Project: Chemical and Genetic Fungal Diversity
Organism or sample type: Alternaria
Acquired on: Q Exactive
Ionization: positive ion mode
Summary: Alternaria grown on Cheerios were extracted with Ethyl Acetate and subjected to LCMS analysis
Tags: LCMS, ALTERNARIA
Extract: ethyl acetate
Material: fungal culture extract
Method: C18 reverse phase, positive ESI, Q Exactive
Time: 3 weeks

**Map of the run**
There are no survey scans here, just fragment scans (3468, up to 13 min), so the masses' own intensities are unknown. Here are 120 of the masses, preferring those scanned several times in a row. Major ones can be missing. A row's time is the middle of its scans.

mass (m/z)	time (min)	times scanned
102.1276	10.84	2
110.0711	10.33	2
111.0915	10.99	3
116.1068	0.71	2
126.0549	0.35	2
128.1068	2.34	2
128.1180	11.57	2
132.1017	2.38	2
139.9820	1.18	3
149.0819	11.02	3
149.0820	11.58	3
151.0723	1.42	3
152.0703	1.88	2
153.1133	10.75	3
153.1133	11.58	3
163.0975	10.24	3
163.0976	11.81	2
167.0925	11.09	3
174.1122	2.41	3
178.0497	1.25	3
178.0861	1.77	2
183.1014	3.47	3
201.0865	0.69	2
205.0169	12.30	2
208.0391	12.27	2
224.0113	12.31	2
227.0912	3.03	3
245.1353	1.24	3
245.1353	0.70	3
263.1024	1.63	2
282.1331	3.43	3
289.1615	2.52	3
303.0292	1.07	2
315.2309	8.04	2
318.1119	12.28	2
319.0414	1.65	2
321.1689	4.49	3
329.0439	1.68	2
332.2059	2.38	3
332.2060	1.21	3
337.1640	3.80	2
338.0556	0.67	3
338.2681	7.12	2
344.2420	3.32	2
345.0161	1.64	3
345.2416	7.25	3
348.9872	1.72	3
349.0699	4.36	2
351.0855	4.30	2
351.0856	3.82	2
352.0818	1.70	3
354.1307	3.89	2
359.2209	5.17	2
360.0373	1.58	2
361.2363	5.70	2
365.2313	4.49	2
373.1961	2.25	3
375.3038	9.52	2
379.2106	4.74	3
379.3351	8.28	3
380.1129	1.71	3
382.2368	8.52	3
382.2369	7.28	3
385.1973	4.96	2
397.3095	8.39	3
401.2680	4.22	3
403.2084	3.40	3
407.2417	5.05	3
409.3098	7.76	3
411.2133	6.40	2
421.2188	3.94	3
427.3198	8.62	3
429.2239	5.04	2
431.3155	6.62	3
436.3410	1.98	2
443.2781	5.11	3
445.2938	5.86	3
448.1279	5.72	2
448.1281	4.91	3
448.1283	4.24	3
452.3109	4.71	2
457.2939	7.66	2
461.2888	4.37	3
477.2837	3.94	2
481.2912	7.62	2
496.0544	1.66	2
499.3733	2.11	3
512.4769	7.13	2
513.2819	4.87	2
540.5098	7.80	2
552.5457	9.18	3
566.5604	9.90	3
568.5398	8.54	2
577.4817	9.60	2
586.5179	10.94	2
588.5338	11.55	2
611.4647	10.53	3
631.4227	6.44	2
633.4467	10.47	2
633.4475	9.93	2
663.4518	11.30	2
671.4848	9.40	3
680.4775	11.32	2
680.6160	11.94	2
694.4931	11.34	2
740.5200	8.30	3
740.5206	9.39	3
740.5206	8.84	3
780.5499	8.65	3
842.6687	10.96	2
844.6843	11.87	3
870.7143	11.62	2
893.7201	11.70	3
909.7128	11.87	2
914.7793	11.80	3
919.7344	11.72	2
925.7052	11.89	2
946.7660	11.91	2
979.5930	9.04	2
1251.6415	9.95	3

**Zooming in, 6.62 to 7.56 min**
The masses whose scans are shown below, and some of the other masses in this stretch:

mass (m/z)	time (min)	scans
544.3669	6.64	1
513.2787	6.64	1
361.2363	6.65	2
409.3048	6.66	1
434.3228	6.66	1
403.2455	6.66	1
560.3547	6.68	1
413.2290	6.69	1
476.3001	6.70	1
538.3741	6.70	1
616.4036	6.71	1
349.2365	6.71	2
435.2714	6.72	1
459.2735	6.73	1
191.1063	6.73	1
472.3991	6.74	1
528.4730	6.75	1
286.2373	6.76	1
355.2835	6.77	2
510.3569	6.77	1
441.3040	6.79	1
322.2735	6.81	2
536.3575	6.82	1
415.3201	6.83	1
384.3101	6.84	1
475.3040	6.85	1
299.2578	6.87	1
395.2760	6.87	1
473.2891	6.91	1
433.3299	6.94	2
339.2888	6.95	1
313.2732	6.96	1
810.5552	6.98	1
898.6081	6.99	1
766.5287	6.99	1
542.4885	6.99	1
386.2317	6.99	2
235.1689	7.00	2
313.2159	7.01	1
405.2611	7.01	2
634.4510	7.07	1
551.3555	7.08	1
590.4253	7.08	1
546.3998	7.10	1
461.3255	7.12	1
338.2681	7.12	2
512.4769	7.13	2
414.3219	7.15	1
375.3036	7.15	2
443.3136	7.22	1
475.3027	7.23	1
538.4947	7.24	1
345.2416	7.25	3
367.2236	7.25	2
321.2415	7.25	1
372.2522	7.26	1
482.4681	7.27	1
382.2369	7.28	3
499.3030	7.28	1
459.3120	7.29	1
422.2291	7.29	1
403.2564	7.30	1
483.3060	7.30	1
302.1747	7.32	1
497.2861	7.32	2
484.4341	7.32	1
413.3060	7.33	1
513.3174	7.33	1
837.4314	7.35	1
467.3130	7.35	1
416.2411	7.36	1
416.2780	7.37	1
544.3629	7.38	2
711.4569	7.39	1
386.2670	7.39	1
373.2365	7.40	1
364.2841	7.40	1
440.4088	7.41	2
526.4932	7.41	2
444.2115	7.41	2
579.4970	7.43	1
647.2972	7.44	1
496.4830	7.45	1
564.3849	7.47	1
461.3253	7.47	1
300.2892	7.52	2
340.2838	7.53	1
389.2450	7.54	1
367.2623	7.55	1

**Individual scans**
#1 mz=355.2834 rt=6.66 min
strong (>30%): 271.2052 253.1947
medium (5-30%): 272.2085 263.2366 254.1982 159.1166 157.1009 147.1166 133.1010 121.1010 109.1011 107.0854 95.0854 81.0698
Ion C21H39O4+, likely [M+H]+ of C21H38O4; structure open.
Peak assignments:
- 81.0698 = C6H9+
- 95.0854 = C7H11+
- 107.0854 = C8H11+
- 109.1011 = C8H13+
- 133.1010 = C10H13+
- 147.1166 = C11H15+
- 157.1009 = C12H13+
- 159.1166 = C12H15+
- 253.1947 = C19H25+
- 263.2366 = C18H31O+ (C3H8O3 lost)
- 271.2052 = C19H27O+

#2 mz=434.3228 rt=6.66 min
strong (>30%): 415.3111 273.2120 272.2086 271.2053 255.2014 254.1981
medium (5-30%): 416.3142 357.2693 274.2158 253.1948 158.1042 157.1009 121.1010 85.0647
Fragments with one fitting formula: 157.1009 C12H13+, 85.0647 C5H9O+.

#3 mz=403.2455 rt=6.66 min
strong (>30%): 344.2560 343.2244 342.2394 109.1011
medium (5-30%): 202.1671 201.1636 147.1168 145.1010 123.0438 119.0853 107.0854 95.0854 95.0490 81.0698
Ion C24H35O5+, likely [M+H]+ of C24H34O5; structure open. Likely class: Prenol lipids.
Peak assignments:
- 81.0698 = C6H9+
- 95.0490 = C6H7O+
- 95.0854 = C7H11+
- 107.0854 = C8H11+
- 109.1011 = C8H13+
- 119.0853 = C9H11+
- 123.0438 = C7H7O2+
- 145.1010 = C11H13+
- 147.1168 = C11H15+
- 201.1636 = C15H21+

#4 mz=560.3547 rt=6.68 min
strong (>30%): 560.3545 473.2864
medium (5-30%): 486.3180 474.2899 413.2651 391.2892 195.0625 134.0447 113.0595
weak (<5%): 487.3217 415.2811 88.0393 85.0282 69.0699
Best ion formula, uncertain: C32H50NO7+. This scan alone may not settle the call.

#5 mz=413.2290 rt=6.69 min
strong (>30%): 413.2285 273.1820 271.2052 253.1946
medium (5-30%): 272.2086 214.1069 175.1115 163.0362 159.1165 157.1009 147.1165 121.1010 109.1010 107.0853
Ion C23H34NaO5+, likely [M+Na]+ of C23H34O5; structure open.
Peak assignments:
- 107.0853 = C8H11+
- 109.1010 = C8H13+
- 147.1165 = C11H15+
- 157.1009 = C12H13+
- 159.1165 = C12H15+
- 163.0362 = C7H8NaO3+
- 175.1115 = C12H15O+
- 253.1946 = C19H25+
- 271.2052 = C19H27O+
- 273.1820 = C16H26NaO2+
- 413.2285 = C23H34NaO5+ precursor

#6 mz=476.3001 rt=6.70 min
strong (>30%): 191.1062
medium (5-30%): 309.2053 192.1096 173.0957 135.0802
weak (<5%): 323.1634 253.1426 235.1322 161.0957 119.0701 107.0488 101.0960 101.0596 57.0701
[M+NH4]+ of C27H38O6, probably CCCCOCCOCC(O)COc1ccc(C(C)(C)c2ccc(OCC3CO3)cc2)cc1. Likely class: Benzene and substituted derivatives.
Peak assignments:
- 135.0802 = C9H11O+
- 173.0957 = C12H13O+
- 191.1062 = C12H15O2+ (*C(C)(C)c1ccc(OCC2CO2)cc1)
- 309.2053 = C18H29O4+ (*C(C)(C)c1ccc(OCC(O)COCCOCCCC)cc1)
Possible structures for C27H38O6 [M+NH4]+ (probability):
- CCCCOCCOCC(O)COc1ccc(C(C)(C)c2ccc(OCC3CO3)cc2)cc1 78%
- other 22%

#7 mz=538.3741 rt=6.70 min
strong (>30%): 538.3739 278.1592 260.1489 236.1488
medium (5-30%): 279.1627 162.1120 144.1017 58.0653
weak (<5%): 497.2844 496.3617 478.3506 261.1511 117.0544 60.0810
Best ion formula, uncertain: C30H52NO7+.
Peak assignments:
- 58.0653 = C3H8N+
- 144.1017 = C7H14NO2+
- 162.1120 = C7H16NO3+
- 236.1488 = C10H22NO5+
- 260.1489 = C12H22NO5+
- 278.1592 = C12H24NO6+
- 478.3506 = C28H48NO5+ (C2H4O2 lost)
- 496.3617 = C28H50NO6+ (C2H2O lost)
- 538.3739 = C30H52NO7+ precursor

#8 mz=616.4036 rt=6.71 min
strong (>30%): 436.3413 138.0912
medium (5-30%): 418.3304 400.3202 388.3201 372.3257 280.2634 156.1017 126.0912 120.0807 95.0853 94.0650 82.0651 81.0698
Ion C32H58NO10+, likely [M+H]+ of C32H57NO10; structure open.
Peak assignments:
- 81.0698 = C6H9+
- 82.0651 = C5H8N+
- 94.0650 = C6H8N+
- 95.0853 = C7H11+
- 120.0807 = C8H10N+
- 126.0912 = C7H12NO+
- 138.0912 = C8H12NO+
- 156.1017 = C8H14NO2+
- 280.2634 = C18H34NO+
- 372.3257 = C25H42NO+
- 388.3201 = C25H42NO2+
- 418.3304 = C26H44NO3+
- 436.3413 = C26H46NO4+

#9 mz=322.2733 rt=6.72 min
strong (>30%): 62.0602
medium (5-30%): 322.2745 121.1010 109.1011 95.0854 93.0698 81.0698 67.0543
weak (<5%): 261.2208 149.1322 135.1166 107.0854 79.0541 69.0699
Tentatively the lipid NAE 18:3 (C20H35NO2, [M+H]+).
Peak assignments:
- 62.0602 = C2H8NO+
- 67.0543 = C5H7+
- 81.0698 = C6H9+
- 93.0698 = C7H9+
- 95.0854 = C7H11+
- 107.0854 = C8H11+
- 109.1011 = C8H13+
- 322.2745 = C20H36NO2+ precursor

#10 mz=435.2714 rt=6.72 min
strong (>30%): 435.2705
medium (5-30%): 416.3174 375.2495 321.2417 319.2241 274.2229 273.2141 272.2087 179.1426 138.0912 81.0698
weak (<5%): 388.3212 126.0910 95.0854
Composition C23H40NaO6+; not identified further. This scan alone may not settle the call.

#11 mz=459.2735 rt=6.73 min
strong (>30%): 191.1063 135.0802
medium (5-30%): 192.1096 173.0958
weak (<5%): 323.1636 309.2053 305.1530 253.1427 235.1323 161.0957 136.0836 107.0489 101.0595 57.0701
Appears at about the same time as scan 6, and together they fit one molecule, C27H38O6, as [M+NH4]+ there and [M+H]+ here. [M+H]+ of C27H38O6, probably CCCCOCCOCC(O)COc1ccc(C(C)(C)c2ccc(OCC3CO3)cc2)cc1.
Peak assignments:
- 135.0802 = C9H11O+
- 173.0958 = C12H13O+
- 191.1063 = C12H15O2+ (*C(C)(C)c1ccc(OCC2CO2)cc1)
- 235.1323 = C14H19O3+
Possible structures for C27H38O6 [M+H]+ (probability):
- CCCCOCCOCC(O)COc1ccc(C(C)(C)c2ccc(OCC3CO3)cc2)cc1 71%
- other 29%

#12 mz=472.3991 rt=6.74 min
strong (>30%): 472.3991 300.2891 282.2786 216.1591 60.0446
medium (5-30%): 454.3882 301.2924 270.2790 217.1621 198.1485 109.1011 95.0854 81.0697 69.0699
Tentatively the lipid Cer 27:1;O4 (C27H53NO5, [M+H]+).
Peak assignments:
- 60.0446 = C2H6NO+
- 69.0699 = C5H9+
- 81.0697 = C6H9+
- 95.0854 = C7H11+
- 109.1011 = C8H13+
- 198.1485 = C11H20NO2+
- 216.1591 = C11H22NO3+
- 270.2790 = C17H36NO+
- 282.2786 = C18H36NO+
- 300.2891 = C18H38NO2+
- 454.3882 = C27H52NO4+ (H2O lost)
- 472.3991 = C27H54NO5+ precursor

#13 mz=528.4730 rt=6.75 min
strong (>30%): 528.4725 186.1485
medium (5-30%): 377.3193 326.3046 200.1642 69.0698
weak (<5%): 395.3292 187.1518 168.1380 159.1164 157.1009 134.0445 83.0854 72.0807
Best ion formula, uncertain: C30H62N3O4+.
Peak assignments:
- 69.0698 = C5H9+
- 72.0807 = C4H10N+
- 83.0854 = C6H11+
- 134.0445 = C4H8NO4+
- 157.1009 = C12H13+
- 159.1164 = C12H15+
- 168.1380 = C10H18NO+
- 186.1485 = C10H20NO2+
- 200.1642 = C11H22NO2+
- 326.3046 = C20H40NO2+
- 528.4725 = C30H62N3O4+ precursor

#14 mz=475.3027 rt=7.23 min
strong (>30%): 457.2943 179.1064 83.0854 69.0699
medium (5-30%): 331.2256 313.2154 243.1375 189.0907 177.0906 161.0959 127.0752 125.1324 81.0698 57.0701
Ion C28H43O6+, likely [M+H]+ of C28H42O6; structure open.
Peak assignments:
- 57.0701 = C4H9+
- 69.0699 = C5H9+
- 81.0698 = C6H9+
- 83.0854 = C6H11+
- 125.1324 = C9H17+
- 127.0752 = C7H11O2+
- 161.0959 = C11H13O+
- 177.0906 = C11H13O2+
- 179.1064 = C11H15O2+
- 189.0907 = C12H13O2+
- 243.1375 = C16H19O2+
- 313.2154 = C21H29O2+
- 331.2256 = C21H31O3+
- 457.2943 = C28H41O5+ (H2O lost)
Possible structures for C28H42O6 [M+H]+ (probability):
- CC(C)C(C)C=CC(C)C1CCC2(O)C(=CC(=O)OC3(C)CCC(O)CC3=O)C(=O)CCC12C (in silico) 11%
- other 89%

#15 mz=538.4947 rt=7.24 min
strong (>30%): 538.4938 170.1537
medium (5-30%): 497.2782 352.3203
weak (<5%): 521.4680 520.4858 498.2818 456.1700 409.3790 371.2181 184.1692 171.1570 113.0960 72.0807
Ion C32H64N3O3+, likely [M+H]+ of C32H63N3O3; structure open.
Peak assignments:
- 113.0960 = C7H13O+
- 170.1537 = C10H20NO+
- 352.3203 = C22H42NO2+
- 538.4938 = C32H64N3O3+ precursor

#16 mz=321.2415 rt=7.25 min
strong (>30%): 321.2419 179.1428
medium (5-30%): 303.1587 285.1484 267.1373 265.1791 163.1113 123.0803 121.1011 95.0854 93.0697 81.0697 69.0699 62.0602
Ion C20H33O3+, likely [M+H]+ of C20H32O3; structure open.
Peak assignments:
- 69.0699 = C5H9+
- 81.0697 = C6H9+
- 93.0697 = C7H9+
- 95.0854 = C7H11+
- 123.0803 = C8H11O+
- 163.1113 = C11H15O+
- 179.1428 = C12H19O+
- 265.1791 = C16H25O3+ (C4H8 lost)
- 321.2419 = C20H33O3+ precursor

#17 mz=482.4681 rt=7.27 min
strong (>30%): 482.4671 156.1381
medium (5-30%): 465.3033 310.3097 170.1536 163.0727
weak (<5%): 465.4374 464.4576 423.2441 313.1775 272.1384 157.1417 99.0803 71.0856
Best ion formula, uncertain: C29H60N3O2+.
Peak assignments:
- 156.1381 = C9H18NO+
- 170.1536 = C10H20NO+
- 310.3097 = C20H40NO+
- 482.4671 = C29H60N3O2+ precursor

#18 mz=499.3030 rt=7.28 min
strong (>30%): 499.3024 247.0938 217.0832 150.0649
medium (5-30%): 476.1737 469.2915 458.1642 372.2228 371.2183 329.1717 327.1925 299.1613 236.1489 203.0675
Ion C28H44NaO6+, likely [M+Na]+ of C28H44O6; structure open. This scan alone may not settle the call.
Peak assignments:
- 203.0675 = C10H12NaO3+
- 217.0832 = C11H14NaO3+
- 247.0938 = C12H16NaO4+
- 299.1613 = C17H24NaO3+
- 327.1925 = C19H28NaO3+
- 329.1717 = C18H26NaO4+
- 371.2183 = C21H32NaO4+
- 469.2915 = C27H42NaO5+ (CH2O lost)
- 499.3024 = C28H44NaO6+ precursor

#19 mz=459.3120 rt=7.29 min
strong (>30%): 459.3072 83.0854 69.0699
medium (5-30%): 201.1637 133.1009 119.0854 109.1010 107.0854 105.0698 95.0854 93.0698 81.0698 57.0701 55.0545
Ion C28H43O5+, likely [M+H]+ of C28H42O5; structure open.
Peak assignments:
- 55.0545 = C4H7+
- 57.0701 = C4H9+
- 69.0699 = C5H9+
- 81.0698 = C6H9+
- 83.0854 = C6H11+
- 93.0698 = C7H9+
- 95.0854 = C7H11+
- 105.0698 = C8H9+
- 107.0854 = C8H11+
- 109.1010 = C8H13+
- 119.0854 = C9H11+
- 133.1009 = C10H13+
- 201.1637 = C15H21+
- 459.3072 = C28H43O5+ precursor
Possible structures for C28H42O5 [M+H]+ (probability):
- Chaxine B, CC(C)C(C)C=CC(C)C1CCC2C(=CC(=O)OC3(C)CCC(O)CC3=O)C(=O)CCC21C 9%
- CC(C)C(C)C=CC(C)C1CCC2C34CCC5C6OOC6CCC5(C)C3C(OO4)C(=O)C12C 6%
- other 85%

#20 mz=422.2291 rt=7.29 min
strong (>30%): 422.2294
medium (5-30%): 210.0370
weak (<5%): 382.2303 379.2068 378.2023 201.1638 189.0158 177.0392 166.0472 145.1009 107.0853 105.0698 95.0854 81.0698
Best ion formula, uncertain: C24H33NNaO4+.

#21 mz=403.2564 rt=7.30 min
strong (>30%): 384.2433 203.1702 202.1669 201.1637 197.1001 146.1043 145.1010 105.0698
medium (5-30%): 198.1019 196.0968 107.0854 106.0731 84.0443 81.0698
Fragments with one fitting formula: 145.1010 C11H13+, 107.0854 C8H11+, 105.0698 C8H9+, 84.0443 C4H6NO+, 81.0698 C6H9+. Often a marker: 84.0443 (glutamate or glutamine fragment); isomers are possible.

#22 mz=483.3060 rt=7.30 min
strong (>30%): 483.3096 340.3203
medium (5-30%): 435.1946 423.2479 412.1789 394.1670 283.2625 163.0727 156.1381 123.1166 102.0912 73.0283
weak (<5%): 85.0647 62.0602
Best ion formula, uncertain: C28H44NaO5+. This scan alone may not settle the call.

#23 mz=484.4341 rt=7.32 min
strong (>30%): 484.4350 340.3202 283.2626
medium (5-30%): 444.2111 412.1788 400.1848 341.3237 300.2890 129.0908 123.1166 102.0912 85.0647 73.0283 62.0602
Best ion formula, uncertain: C29H58NO4+.
Peak assignments:
- 62.0602 = C2H8NO+
- 73.0283 = C3H5O2+
- 85.0647 = C5H9O+
- 102.0912 = C5H12NO+
- 123.1166 = C9H15+
- 129.0908 = C7H13O2+
- 283.2626 = C18H35O2+
- 300.2890 = C18H38NO2+
- 340.3202 = C21H42NO2+
- 484.4350 = C29H58NO4+ precursor

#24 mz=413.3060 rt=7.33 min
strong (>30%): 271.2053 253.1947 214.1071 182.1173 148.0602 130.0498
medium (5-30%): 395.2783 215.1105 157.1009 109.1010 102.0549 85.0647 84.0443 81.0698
Fragments with one fitting formula: 157.1009 C12H13+, 148.0602 C5H10NO4+, 130.0498 C5H8NO3+, 109.1010 C8H13+, 102.0549 C4H8NO2+, 85.0647 C5H9O+, 84.0443 C4H6NO+, 81.0698 C6H9+. Often a marker: 84.0443 (glutamate or glutamine fragment); isomers are possible.

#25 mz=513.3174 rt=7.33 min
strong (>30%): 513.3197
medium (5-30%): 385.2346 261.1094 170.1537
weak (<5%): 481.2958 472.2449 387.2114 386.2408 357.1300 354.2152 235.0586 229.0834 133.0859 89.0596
Best ion formula, uncertain: C29H46NaO6+.
Peak assignments:
- 229.0834 = C12H14NaO3+
- 261.1094 = C13H18NaO4+
- 354.2152 = C21H31NaO3+•
- 357.1300 = C18H22NaO6+
- 385.2346 = C22H34NaO4+
- 513.3197 = C29H46NaO6+ precursor

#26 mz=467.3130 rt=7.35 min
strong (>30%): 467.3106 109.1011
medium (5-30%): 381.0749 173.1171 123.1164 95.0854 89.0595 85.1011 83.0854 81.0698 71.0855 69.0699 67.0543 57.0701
Best ion formula, uncertain: C28H44NaO4+.
Peak assignments:
- 57.0701 = C4H9+
- 67.0543 = C5H7+
- 69.0699 = C5H9+
- 71.0855 = C5H11+
- 81.0698 = C6H9+
- 83.0854 = C6H11+
- 85.1011 = C6H13+
- 95.0854 = C7H11+
- 109.1011 = C8H13+
- 123.1164 = C9H15+
- 173.1171 = C9H17O3+
- 467.3106 = C28H44NaO4+ precursor
Possible structures for C28H44O4 [M+Na]+ (probability):
- 3beta,5alpha,9alpha-trihydroxyergosta-7,22-dien-6-one, CC(C)C(C)C=CC(C)C1CCC2C3=CC(=O)C4(O)CC(O)CCC4(C)C3(O)CCC21C 11%
- other 89%

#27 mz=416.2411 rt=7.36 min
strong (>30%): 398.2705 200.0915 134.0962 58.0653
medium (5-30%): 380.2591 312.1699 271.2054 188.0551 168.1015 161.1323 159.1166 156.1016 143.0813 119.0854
Composition C24H34NO5+; not identified further. This scan alone may not settle the call.
Peak assignments:
- 58.0653 = C3H8N+
- 119.0854 = C9H11+
- 134.0962 = C9H12N+
- 156.1016 = C8H14NO2+
- 159.1166 = C12H15+
- 161.1323 = C12H17+
- 168.1015 = C9H14NO2+
- 188.0551 = C7H10NO5+
- 200.0915 = C9H14NO4+
- 271.2054 = C19H27O+

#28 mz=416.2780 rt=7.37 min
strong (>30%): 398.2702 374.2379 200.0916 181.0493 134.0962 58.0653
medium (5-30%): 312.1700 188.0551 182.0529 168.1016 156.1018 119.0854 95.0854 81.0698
Ion C25H38NO4+, likely [M+H]+ of C25H37NO4; structure open.
Peak assignments:
- 58.0653 = C3H8N+
- 81.0698 = C6H9+
- 95.0854 = C7H11+
- 119.0854 = C9H11+
- 134.0962 = C9H12N+
- 156.1018 = C8H14NO2+
- 168.1016 = C9H14NO2+
- 181.0493 = C9H9O4+
- 200.0916 = C9H14NO4+
Possible structures for C25H37NO4 [M+H]+ (probability):
- CC1CC(C)C2C(C=CC(C3(C)OC3C)C2C(=O)C2=C(O)C(C(C)C)N(C)C2=O)C1 28%
- other 72%

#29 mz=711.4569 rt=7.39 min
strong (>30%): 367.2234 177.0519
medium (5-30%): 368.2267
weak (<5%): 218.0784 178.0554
Best ion formula, uncertain: C44H64NaO6+. Likely class: Prenol lipids.
Peak assignments:
- 177.0519 = C8H10NaO3+
- 367.2234 = C22H32NaO3+

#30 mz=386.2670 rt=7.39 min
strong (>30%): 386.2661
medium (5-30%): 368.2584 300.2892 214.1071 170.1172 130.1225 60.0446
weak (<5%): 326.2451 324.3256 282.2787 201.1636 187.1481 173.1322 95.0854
Best ion formula, uncertain: C22H37NNaO3+. Another ion of the same compound would help confirm this.
Peak assignments:
- 60.0446 = C2H6NO+
- 95.0854 = C7H11+
- 130.1225 = C7H16NO+
- 170.1172 = C9H16NO2+
- 173.1322 = C13H17+
- 187.1481 = C14H19+
- 201.1636 = C15H21+
- 282.2787 = C18H36NO+
- 326.2451 = C20H33NNaO+ (C2H4O2 lost)
- 386.2661 = C22H37NNaO3+ precursor

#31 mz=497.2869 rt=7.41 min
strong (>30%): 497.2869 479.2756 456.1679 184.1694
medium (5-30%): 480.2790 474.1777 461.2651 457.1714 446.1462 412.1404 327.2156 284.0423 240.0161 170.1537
Best ion formula, uncertain: C28H42NaO6+. This scan alone may not settle the call.

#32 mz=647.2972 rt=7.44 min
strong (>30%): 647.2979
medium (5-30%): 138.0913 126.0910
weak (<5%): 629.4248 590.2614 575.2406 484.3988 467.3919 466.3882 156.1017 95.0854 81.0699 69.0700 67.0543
Fragments with one fitting formula: 156.1017 C8H14NO2+, 138.0913 C8H12NO+, 126.0910 C7H12NO+, 95.0854 C7H11+, 81.0699 C6H9+, 69.0700 C5H9+, 67.0543 C5H7+.

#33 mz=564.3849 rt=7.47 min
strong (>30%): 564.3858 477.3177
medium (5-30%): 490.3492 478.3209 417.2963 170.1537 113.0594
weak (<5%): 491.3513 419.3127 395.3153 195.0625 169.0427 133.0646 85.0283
Fragments with one fitting formula: 170.1537 C10H20NO+, 113.0594 C6H9O2+.

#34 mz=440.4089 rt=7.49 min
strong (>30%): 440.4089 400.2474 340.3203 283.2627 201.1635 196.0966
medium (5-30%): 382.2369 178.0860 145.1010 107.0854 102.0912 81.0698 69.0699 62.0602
Best ion formula, uncertain: C27H54NO3+.
Peak assignments:
- 62.0602 = C2H8NO+
- 69.0699 = C5H9+
- 81.0698 = C6H9+
- 102.0912 = C5H12NO+
- 107.0854 = C8H11+
- 145.1010 = C11H13+
- 201.1635 = C15H21+
- 283.2627 = C18H35O2+
- 340.3203 = C21H42NO2+
- 440.4089 = C27H54NO3+ precursor
Possible structures for C27H53NO3 [M+H]+ (probability):
- CCCCCCCCCCCCCCCC(=O)OCCN1C(C)(C)CC(O)CC1(C)C (in silico) 14%
- other 86%

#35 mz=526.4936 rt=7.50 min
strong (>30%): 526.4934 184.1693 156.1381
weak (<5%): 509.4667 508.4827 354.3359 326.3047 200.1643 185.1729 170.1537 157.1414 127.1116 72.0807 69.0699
Best ion formula, uncertain: C31H64N3O3+. This scan alone may not settle the call.
Peak assignments:
- 72.0807 = C4H10N+
- 127.1116 = C8H15O+
- 156.1381 = C9H18NO+
- 170.1537 = C10H20NO+
- 184.1693 = C11H22NO+
- 200.1643 = C11H22NO2+
- 326.3047 = C20H40NO2+
- 354.3359 = C22H44NO2+
- 508.4827 = C31H62N3O2+ (H2O lost)
- 509.4667 = C31H61N2O3+ (NH3 lost)
- 526.4934 = C31H64N3O3+ precursor

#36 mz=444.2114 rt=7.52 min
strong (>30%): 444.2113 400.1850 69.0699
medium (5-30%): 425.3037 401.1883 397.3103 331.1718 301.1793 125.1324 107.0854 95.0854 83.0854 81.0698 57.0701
Fragments with one fitting formula: 125.1324 C9H17+, 107.0854 C8H11+, 95.0854 C7H11+, 83.0854 C6H11+, 81.0698 C6H9+, 69.0699 C5H9+, 57.0701 C4H9+.

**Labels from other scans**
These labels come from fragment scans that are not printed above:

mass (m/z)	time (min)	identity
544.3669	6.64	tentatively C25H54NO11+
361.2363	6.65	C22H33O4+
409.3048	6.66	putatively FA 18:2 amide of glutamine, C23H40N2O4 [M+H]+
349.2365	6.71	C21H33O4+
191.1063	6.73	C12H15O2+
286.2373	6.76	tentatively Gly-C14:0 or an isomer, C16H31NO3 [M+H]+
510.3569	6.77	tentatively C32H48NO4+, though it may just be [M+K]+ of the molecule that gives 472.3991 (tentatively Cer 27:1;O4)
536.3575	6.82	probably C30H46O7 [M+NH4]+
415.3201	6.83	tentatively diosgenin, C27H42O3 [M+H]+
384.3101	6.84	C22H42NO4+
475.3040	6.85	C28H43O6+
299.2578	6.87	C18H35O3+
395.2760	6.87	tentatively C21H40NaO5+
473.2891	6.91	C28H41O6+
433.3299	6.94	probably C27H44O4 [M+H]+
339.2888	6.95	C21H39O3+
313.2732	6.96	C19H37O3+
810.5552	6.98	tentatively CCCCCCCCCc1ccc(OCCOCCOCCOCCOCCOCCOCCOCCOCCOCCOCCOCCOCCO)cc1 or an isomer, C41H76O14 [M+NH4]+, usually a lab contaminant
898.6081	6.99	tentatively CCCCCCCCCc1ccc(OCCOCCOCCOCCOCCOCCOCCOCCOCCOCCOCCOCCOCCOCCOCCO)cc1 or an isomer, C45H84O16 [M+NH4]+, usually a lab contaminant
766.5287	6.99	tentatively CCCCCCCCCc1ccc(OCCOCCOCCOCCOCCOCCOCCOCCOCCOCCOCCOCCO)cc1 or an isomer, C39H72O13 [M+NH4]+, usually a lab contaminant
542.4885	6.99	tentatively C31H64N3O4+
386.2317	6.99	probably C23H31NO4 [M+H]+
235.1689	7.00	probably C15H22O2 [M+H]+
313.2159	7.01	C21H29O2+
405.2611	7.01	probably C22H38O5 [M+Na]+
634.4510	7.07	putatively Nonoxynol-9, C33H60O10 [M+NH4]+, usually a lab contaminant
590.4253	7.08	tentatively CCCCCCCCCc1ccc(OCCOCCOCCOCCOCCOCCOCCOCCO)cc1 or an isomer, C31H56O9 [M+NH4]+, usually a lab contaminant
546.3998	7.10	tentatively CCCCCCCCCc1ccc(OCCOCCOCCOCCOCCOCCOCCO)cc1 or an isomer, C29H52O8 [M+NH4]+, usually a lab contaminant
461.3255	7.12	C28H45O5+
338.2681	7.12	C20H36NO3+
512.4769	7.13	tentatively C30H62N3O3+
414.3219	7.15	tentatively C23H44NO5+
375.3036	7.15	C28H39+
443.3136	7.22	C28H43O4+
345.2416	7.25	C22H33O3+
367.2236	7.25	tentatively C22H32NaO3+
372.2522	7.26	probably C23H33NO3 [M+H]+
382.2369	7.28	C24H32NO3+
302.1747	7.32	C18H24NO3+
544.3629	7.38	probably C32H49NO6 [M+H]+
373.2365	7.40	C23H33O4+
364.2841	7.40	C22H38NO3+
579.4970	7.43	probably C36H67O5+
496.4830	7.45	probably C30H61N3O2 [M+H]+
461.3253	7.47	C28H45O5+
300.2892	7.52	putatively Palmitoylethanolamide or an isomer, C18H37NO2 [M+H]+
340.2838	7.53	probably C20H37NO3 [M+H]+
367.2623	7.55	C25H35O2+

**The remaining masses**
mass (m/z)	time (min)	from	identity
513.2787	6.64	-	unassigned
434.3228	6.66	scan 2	unassigned
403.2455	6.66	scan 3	probably C24H34O5 [M+H]+
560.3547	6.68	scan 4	tentatively C32H50NO7+
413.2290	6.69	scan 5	probably C23H34O5 [M+Na]+
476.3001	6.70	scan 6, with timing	probably [M+NH4]+ of the molecule that gives 459.2735 (C27H38O6), usually a lab contaminant
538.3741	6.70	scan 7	tentatively C30H52NO7+
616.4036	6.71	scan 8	probably C32H57NO10 [M+H]+
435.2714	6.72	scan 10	probably C23H40NaO6+
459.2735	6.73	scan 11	likely CCCCOCCOCC(O)COc1ccc(C(C)(C)c2ccc(OCC3CO3)cc2)cc1, C27H38O6 [M+H]+, usually a lab contaminant
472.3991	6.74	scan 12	tentatively Cer 27:1;O4, C27H53NO5 [M+H]+
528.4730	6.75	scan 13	tentatively C30H62N3O4+
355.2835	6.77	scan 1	probably C21H38O4 [M+H]+
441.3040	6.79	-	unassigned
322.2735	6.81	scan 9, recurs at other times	tentatively NAE 18:3, C20H35NO2 [M+H]+ (perhaps background, or a peak's tail)
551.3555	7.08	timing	probably [M+Na]+ of the molecule that gives 546.3998 (tentatively CCCCCCCCCc1ccc(OCCOCCOCCOCCOCCOCCOCCO)cc1 or an isomer), usually a lab contaminant
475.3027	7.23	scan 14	probably C28H42O6 [M+H]+
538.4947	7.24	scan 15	probably C32H63N3O3 [M+H]+
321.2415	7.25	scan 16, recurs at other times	probably C20H32O3 [M+H]+ (perhaps background, or a peak's tail)
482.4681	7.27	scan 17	tentatively C29H60N3O2+
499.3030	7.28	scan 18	probably C28H44O6 [M+Na]+
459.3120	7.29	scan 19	probably C28H42O5 [M+H]+
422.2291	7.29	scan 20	tentatively C24H33NNaO4+
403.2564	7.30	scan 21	unassigned
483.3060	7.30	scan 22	tentatively C28H44NaO5+
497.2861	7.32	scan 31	tentatively C28H42NaO6+
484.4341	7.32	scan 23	tentatively C29H58NO4+
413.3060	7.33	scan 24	unassigned
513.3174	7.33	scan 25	tentatively C29H46NaO6+
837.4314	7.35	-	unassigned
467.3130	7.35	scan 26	tentatively C28H44NaO4+
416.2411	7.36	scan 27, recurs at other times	probably C24H34NO5+ (perhaps background, or a peak's tail)
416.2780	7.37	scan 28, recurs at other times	probably C25H37NO4 [M+H]+ (perhaps background, or a peak's tail)
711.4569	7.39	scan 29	tentatively C44H64NaO6+
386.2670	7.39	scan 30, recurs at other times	tentatively C22H37NNaO3+ (perhaps background, or a peak's tail)
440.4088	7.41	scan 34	tentatively C27H54NO3+
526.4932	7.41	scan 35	tentatively C31H64N3O3+
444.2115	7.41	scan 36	unassigned
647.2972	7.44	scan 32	unassigned
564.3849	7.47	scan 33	unassigned
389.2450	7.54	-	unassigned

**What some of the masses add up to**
- At 6.73 min, 2 masses probably come from one molecule, likely CCCCOCCOCC(O)COc1ccc(C(C)(C)c2ccc(OCC3CO3)cc2)cc1 (C27H38O6), usually a lab contaminant: 459.2735 [M+H]+ and 476.3001 [M+NH4]+.
- At 7.10 min, 2 masses probably come from one molecule, tentatively CCCCCCCCCc1ccc(OCCOCCOCCOCCOCCOCCOCCO)cc1 or an isomer (C29H52O8), usually a lab contaminant: 546.3998 [M+NH4]+ and 551.3555 [M+Na]+.